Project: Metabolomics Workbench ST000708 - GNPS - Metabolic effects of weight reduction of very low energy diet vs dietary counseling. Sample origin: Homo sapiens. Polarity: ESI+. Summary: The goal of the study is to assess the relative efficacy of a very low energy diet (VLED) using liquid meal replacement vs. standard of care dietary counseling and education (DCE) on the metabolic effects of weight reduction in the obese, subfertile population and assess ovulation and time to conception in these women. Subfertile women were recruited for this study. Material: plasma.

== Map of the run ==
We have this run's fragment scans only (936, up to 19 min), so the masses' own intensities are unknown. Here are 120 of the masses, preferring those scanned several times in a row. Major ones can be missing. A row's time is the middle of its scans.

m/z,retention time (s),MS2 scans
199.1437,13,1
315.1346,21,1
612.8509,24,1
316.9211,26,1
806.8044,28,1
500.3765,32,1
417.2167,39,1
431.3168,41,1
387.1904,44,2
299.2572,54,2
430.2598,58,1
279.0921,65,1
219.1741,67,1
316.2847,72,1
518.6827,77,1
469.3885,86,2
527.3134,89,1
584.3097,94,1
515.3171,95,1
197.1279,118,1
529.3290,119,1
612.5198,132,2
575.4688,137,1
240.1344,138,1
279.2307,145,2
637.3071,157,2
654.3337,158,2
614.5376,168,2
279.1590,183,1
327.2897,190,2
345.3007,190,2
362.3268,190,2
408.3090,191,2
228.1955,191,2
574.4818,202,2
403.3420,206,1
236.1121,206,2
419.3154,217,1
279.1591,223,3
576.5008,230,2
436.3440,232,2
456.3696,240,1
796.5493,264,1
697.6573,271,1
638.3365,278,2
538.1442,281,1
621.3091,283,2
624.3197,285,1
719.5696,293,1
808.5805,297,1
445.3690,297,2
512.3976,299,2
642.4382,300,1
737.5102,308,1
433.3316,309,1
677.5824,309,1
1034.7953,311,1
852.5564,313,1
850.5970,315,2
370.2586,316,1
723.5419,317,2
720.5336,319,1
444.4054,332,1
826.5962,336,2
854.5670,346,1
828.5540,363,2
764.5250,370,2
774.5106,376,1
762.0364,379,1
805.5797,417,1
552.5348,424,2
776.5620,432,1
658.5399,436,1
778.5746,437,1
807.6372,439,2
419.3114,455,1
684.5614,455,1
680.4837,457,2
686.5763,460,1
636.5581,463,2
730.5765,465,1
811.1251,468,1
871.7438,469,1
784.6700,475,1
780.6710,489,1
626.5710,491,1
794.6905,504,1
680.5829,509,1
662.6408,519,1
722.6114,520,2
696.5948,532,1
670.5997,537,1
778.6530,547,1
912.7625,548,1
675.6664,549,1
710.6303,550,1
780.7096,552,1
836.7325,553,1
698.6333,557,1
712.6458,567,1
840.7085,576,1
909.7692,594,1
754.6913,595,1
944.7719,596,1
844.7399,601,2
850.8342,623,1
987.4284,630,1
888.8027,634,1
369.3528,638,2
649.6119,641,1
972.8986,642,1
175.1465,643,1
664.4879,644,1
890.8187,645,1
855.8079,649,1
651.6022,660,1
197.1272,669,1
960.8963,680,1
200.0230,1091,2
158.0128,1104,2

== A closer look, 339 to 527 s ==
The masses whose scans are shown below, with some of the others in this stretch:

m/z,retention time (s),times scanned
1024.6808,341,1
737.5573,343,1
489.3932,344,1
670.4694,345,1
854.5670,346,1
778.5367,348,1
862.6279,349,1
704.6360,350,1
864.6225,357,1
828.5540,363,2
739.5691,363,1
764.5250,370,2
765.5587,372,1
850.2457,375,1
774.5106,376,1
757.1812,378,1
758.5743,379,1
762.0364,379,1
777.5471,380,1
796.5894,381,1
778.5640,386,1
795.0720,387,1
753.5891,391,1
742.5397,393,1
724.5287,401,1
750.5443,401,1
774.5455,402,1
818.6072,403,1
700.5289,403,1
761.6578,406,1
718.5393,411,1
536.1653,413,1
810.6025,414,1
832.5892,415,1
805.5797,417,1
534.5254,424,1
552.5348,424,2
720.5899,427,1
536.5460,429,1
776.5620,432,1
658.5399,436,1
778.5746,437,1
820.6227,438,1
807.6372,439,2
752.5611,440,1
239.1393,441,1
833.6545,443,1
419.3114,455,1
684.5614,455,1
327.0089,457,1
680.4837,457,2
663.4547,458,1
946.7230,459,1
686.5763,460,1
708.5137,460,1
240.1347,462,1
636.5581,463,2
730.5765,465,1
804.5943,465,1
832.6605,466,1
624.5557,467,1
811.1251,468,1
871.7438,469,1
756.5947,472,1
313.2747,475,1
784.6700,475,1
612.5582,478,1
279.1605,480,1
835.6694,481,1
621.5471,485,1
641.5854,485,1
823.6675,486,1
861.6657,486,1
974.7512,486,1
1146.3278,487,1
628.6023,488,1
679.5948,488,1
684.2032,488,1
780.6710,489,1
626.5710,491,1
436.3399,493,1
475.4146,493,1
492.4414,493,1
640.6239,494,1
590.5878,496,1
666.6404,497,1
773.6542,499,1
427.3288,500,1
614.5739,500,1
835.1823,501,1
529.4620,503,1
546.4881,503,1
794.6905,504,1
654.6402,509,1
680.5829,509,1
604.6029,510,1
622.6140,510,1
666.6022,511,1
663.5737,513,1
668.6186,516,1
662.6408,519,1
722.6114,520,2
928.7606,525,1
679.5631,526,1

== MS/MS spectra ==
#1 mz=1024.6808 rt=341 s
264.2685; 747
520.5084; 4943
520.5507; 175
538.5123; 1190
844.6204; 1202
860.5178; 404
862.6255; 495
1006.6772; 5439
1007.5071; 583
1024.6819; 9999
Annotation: The ion is C52H98NO18+. A better scan would help confirm this.

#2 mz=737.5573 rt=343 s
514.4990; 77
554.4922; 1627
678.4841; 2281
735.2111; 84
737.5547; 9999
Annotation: Precursor loses C3H9N to 678.4841. Likely formula C40H79N2O6P ([M+Na]+, ion C40H79N2NaO6P+).

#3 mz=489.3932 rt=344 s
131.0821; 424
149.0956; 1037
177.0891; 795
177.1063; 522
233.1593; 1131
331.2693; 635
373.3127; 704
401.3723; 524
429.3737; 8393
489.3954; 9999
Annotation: Tentative composition C31H53O4+. A better scan would help confirm this.

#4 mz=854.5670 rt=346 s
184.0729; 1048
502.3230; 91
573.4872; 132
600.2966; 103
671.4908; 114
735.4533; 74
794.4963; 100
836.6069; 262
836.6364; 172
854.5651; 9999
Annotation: Tentative composition C48H82NNaO8P+. Another ion of the same compound would help confirm this.

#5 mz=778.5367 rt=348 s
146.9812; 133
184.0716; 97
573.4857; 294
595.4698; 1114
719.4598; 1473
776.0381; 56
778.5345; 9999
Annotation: Precursor loses C3H9N to 719.4598. Tentative composition C42H78NNaO8P+.

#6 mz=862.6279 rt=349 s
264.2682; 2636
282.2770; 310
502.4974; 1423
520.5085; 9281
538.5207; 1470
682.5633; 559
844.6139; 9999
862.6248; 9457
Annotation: Precursor loses H2O to 844.6139, C12H20O10 to 538.5207. A weak lead: Hex2Cer 34:1;O2, C46H87NO13, [M+H]+.

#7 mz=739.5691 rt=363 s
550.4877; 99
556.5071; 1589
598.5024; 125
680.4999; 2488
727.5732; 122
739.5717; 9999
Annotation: Likely formula C40H81N2O6P ([M+Na]+, ion C40H81N2NaO6P+).

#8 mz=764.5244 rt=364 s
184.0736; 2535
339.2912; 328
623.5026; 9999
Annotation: The ion is C43H75NO8P+.

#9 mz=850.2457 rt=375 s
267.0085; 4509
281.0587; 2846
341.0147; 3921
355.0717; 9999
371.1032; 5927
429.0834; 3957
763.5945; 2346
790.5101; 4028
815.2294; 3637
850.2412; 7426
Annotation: Reads as siloxane background ion.

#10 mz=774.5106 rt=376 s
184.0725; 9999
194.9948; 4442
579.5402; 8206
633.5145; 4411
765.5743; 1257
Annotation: Lipid: PC 36:8 (C44H72NO8P, [M+H]+).

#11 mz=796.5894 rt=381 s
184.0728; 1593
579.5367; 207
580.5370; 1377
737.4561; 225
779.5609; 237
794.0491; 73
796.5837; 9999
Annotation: Precursor loses NH3 to 779.5609. Tentative composition C45H83NO8P+.

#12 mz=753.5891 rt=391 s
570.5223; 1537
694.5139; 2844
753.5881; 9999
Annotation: Precursor loses C3H9N to 694.5139. Probably SM 36:1;O2, C41H83N2O6P, as [M+Na]+.

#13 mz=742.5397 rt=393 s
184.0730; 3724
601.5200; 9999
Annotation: Precursor loses C2H8NO4P to 601.5200. Tentative composition C41H77NO8P+. Class: Glycerophospholipids.

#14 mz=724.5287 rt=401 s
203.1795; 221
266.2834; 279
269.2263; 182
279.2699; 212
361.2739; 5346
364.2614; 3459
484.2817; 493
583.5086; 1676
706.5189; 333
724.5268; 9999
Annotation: Precursor loses C2H8NO4P to 583.5086. A weak lead: PE O-36:5, C41H74NO7P, [M+H]+.

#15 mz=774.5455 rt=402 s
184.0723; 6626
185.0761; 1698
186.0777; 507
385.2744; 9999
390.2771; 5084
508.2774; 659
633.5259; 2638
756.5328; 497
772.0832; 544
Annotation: The ion is C45H77NO7P+. Class: Glycerophospholipids.

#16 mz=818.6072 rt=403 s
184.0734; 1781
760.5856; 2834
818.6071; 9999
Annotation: Tentative composition C48H85NO7P+. A better scan would help confirm this.

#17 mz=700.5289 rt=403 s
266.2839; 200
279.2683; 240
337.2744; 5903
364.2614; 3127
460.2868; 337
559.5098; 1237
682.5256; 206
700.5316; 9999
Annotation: PE O-34:3, C39H74NO7P, [M+H]+ (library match).

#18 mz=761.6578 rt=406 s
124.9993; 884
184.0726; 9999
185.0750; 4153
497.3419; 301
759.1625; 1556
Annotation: Level 3: SM 38:0;O2 | C43H89N2O6P | [M+H]+.

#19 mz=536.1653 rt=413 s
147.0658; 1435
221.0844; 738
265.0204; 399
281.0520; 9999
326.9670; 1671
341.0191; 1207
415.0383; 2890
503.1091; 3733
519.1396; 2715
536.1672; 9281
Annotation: Reads as siloxane background ion.

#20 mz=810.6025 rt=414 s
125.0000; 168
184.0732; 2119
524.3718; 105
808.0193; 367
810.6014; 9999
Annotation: [M+H]+ of PC 38:4, C46H84NO8P (rule-based lipid annotation).

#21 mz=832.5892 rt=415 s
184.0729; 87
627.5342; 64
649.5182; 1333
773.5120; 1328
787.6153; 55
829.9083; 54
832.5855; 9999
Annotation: Precursor loses C3H9N to 773.5120. Likely formula C46H84NO8P ([M+Na]+, ion C46H84NNaO8P+).

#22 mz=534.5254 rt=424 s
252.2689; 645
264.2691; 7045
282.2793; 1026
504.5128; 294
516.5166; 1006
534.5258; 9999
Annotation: ceramide; Cer 18:1;O2/17:0; C35H69NO3; [M+H-H2O]+.

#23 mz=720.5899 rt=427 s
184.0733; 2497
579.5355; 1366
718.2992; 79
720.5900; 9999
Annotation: Likely formula C40H82NO7P ([M+H]+, ion C40H83NO7P+). Class: Glycerophospholipids.

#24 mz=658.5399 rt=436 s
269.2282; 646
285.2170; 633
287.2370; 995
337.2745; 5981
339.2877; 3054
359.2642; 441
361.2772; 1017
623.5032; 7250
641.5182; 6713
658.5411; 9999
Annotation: Precursor loses H2O + NH3 to 623.5032. Tentative composition C41H72NO5+.

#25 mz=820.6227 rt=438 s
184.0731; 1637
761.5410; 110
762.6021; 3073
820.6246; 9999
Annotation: ether phosphatidylcholine; PC O-40:6; C48H86NO7P; [M+H]+.

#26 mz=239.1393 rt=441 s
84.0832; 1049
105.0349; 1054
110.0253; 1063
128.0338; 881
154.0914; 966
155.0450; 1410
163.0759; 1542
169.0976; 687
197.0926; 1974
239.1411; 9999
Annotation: Precursor loses C3H6 to 197.0926. Small ions: 155.0450 C6H7N2O3+, 128.0338 C5H6NO3+. Tentative formulas, best first: C12H19N2O3+ 0.19. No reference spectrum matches.

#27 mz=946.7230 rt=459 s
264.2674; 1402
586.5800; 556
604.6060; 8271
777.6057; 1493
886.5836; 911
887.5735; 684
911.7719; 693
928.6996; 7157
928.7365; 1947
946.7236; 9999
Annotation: No confident formula. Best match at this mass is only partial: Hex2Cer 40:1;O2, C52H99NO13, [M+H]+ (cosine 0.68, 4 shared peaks).

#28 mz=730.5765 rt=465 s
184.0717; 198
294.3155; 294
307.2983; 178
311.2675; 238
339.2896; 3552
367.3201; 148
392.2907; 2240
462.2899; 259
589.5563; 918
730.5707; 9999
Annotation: The ion is C41H81NO7P+.

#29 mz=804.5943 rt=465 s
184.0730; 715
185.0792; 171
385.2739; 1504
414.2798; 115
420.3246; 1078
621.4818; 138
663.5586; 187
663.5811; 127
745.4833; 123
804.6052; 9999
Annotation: The ion is C47H83NO7P+.

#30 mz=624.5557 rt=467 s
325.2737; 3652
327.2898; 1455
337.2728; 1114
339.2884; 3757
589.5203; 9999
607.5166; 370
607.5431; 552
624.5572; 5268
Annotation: [M+NH4]+ of DG 35:2, C38H70O5 (rule-based lipid annotation).

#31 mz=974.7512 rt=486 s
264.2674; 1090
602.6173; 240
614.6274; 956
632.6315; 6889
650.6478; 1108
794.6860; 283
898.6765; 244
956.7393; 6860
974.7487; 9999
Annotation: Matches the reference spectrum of Hex2Cer 18:1;O2/24:0: C54H103NO13, ion [M+H]+.

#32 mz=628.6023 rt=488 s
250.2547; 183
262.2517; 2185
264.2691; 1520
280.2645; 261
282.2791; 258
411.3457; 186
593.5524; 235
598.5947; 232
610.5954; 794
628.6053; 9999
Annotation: Cer 42:3;O2, C42H79NO3, [M+H-H2O]+; ceramide by its class-specific fragments.

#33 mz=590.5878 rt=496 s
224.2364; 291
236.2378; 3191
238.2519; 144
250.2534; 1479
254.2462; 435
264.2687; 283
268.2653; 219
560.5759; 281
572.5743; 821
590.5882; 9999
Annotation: The ion is C39H76NO2+. Class: Sphingolipids.

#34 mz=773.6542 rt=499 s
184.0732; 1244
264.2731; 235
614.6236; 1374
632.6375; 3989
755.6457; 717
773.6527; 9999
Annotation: The ion is C44H90N2O6P+. Class: Organic phosphoric acids and derivatives.

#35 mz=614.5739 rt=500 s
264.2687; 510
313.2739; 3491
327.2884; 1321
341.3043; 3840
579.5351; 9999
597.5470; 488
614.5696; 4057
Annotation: diacylglycerol; DG 34:0; C37H72O5; [M+NH4]+.

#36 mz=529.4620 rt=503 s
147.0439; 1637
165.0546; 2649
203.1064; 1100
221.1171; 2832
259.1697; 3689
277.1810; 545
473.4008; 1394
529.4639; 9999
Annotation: Tentatively CCCCCCCCCCCCCCCCCCOC(=O)C=Cc1cc(C(C)(C)C)c(O)c(C(C)(C)C)c1 or a related isomer (C35H60O3, [M+H]+). Class: Fatty Acyls.

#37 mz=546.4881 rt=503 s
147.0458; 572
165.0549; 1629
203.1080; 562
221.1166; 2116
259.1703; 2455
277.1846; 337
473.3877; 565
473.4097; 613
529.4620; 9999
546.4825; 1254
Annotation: Appears at about the same time as scan 36, and the two masses fit one molecule, C35H60O3, as [M+H]+ there and [M+NH4]+ here. The ion is then C35H64NO3+.

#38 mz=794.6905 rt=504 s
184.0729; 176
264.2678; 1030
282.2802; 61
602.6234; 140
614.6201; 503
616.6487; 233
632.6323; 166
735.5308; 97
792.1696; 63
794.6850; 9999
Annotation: Likely formula C48H93NO8 ([M+H-H2O]+, ion C48H92NO7+).

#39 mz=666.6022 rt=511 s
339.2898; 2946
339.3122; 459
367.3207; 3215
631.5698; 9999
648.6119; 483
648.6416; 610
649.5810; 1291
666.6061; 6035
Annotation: Level 3: DG 18:1_20:1 | C41H76O5 | [M+NH4]+.

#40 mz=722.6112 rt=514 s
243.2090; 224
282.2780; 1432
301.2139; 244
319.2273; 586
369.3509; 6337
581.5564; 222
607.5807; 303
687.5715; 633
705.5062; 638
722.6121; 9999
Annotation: The ion is C47H80NO4+.

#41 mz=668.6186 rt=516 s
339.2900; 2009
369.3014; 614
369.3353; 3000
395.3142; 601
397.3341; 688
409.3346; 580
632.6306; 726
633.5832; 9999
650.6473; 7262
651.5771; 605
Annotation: DG 18:1_20:0, C41H78O5, [M+NH4]+; diacylglycerol by its class-specific fragments.

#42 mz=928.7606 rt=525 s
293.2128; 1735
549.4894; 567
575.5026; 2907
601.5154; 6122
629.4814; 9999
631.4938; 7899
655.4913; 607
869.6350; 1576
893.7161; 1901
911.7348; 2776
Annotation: The ion is C55H103NNaO8+. Another ion of the same compound would help confirm this.

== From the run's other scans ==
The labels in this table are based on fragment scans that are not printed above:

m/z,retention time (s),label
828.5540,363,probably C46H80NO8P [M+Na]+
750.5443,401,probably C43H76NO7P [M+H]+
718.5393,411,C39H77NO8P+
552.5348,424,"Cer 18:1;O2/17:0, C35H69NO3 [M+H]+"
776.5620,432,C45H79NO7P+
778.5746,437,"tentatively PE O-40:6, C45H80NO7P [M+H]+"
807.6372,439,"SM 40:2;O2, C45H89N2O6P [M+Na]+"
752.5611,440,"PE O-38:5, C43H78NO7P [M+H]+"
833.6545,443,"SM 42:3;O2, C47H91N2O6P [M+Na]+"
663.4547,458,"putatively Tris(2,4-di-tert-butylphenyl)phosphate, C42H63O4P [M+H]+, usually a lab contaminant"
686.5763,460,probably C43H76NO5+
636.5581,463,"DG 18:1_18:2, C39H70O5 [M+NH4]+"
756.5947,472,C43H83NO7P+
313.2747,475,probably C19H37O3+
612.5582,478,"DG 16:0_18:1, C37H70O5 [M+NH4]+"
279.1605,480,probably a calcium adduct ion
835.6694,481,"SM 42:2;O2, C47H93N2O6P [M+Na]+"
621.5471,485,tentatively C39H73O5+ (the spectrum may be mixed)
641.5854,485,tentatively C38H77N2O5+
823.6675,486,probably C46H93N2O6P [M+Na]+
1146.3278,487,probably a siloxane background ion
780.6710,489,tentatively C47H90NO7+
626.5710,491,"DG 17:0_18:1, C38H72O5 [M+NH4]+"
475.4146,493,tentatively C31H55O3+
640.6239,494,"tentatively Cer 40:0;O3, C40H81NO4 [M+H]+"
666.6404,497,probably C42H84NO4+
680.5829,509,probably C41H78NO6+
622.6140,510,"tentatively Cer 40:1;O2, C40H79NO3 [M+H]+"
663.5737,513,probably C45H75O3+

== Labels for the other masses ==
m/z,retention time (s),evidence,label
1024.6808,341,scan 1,probably C52H98NO18+
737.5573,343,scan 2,probably C40H79N2O6P [M+Na]+
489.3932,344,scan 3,tentatively C31H53O4+
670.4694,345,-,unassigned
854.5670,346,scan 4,tentatively C48H82NNaO8P+
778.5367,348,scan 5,tentatively C42H78NNaO8P+
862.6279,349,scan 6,"tentatively Hex2Cer 34:1;O2, C46H87NO13 [M+H]+"
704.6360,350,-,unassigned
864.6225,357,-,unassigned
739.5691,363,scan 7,probably C40H81N2O6P [M+Na]+
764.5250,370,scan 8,C43H75NO8P+
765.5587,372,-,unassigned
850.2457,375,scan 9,probably a siloxane background ion
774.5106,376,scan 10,"PC 36:8, C44H72NO8P [M+H]+"
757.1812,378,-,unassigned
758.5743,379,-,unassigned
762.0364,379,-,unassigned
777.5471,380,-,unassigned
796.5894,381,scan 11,tentatively C45H83NO8P+
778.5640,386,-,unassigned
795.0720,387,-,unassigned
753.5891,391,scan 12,"likely SM 36:1;O2, C41H83N2O6P [M+Na]+"
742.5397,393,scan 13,tentatively C41H77NO8P+
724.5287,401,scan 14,"tentatively PE O-36:5, C41H74NO7P [M+H]+"
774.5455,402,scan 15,C45H77NO7P+
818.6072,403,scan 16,tentatively C48H85NO7P+
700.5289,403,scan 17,"putatively PE O-34:3, C39H74NO7P [M+H]+"
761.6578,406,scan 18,"SM 38:0;O2, C43H89N2O6P [M+H]+"
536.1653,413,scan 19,probably a siloxane background ion
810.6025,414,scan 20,"PC 38:4, C46H84NO8P [M+H]+"
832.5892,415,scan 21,probably C46H84NO8P [M+Na]+
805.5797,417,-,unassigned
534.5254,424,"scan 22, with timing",probably [M+H-H2O]+ of the molecule that gives 552.5348 (Cer 18:1;O2/17:0)
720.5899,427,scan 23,probably C40H82NO7P [M+H]+
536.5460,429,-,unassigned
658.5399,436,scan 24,tentatively C41H72NO5+
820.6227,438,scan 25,"PC O-40:6, C48H86NO7P [M+H]+"
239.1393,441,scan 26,unassigned
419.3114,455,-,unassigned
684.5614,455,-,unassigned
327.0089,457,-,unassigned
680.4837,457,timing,"probably [M+NH4]+ of the molecule that gives 663.4547 (putatively Tris(2,4-di-tert-butylphenyl)phosphate), usually a lab contaminant"
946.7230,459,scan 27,unassigned
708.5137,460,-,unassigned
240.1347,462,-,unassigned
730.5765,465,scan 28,C41H81NO7P+
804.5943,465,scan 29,C47H83NO7P+
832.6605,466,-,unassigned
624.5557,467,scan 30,"DG 35:2, C38H70O5 [M+NH4]+"
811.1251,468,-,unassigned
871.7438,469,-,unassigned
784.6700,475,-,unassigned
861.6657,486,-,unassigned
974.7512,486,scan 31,"putatively Hex2Cer 18:1;O2/24:0, C54H103NO13 [M+H]+"
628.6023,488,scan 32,"Cer 42:3;O2, C42H79NO3 [M+H-H2O]+"
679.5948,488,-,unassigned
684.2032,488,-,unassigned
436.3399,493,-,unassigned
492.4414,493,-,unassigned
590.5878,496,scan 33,C39H76NO2+
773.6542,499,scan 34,C44H90N2O6P+
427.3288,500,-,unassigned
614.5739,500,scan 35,"DG 34:0, C37H72O5 [M+NH4]+"
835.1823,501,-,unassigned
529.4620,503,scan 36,"tentatively CCCCCCCCCCCCCCCCCCOC(=O)C=Cc1cc(C(C)(C)C)c(O)c(C(C)(C)C)c1 or an isomer, C35H60O3 [M+H]+, usually a lab contaminant"
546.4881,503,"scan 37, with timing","probably [M+NH4]+ of the molecule that gives 529.4620 (C35H60O3), usually a lab contaminant"
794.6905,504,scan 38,probably C48H93NO8 [M+H-H2O]+
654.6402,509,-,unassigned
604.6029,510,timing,probably [M+H-H2O]+ of the molecule that gives 622.6140 (tentatively Cer 40:1;O2)
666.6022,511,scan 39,"DG 18:1_20:1, C41H76O5 [M+NH4]+"
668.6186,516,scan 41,"DG 18:1_20:0, C41H78O5 [M+NH4]+"
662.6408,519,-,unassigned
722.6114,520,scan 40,C47H80NO4+
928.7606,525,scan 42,probably C55H103NNaO8+
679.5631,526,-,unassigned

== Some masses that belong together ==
- At 424 s, 2 masses probably come from one molecule, Cer 18:1;O2/17:0 (C35H69NO3): 552.5348 [M+H]+ and 534.5254 [M+H-H2O]+.
- At 458 s, 2 masses probably come from one molecule, putatively Tris(2,4-di-tert-butylphenyl)phosphate (C42H63O4P), usually a lab contaminant: 663.4547 [M+H]+ and 680.4837 [M+NH4]+.
- At 503 s, 2 masses probably come from one molecule, tentatively CCCCCCCCCCCCCCCCCCOC(=O)C=Cc1cc(C(C)(C)C)c(O)c(C(C)(C)C)c1 or an isomer (C35H60O3), usually a lab contaminant: 529.4620 [M+H]+ and 546.4881 [M+NH4]+.
- At 510 s, 2 masses probably come from one molecule, tentatively Cer 40:1;O2 (C40H79NO3): 622.6140 [M+H]+ and 604.6029 [M+H-H2O]+.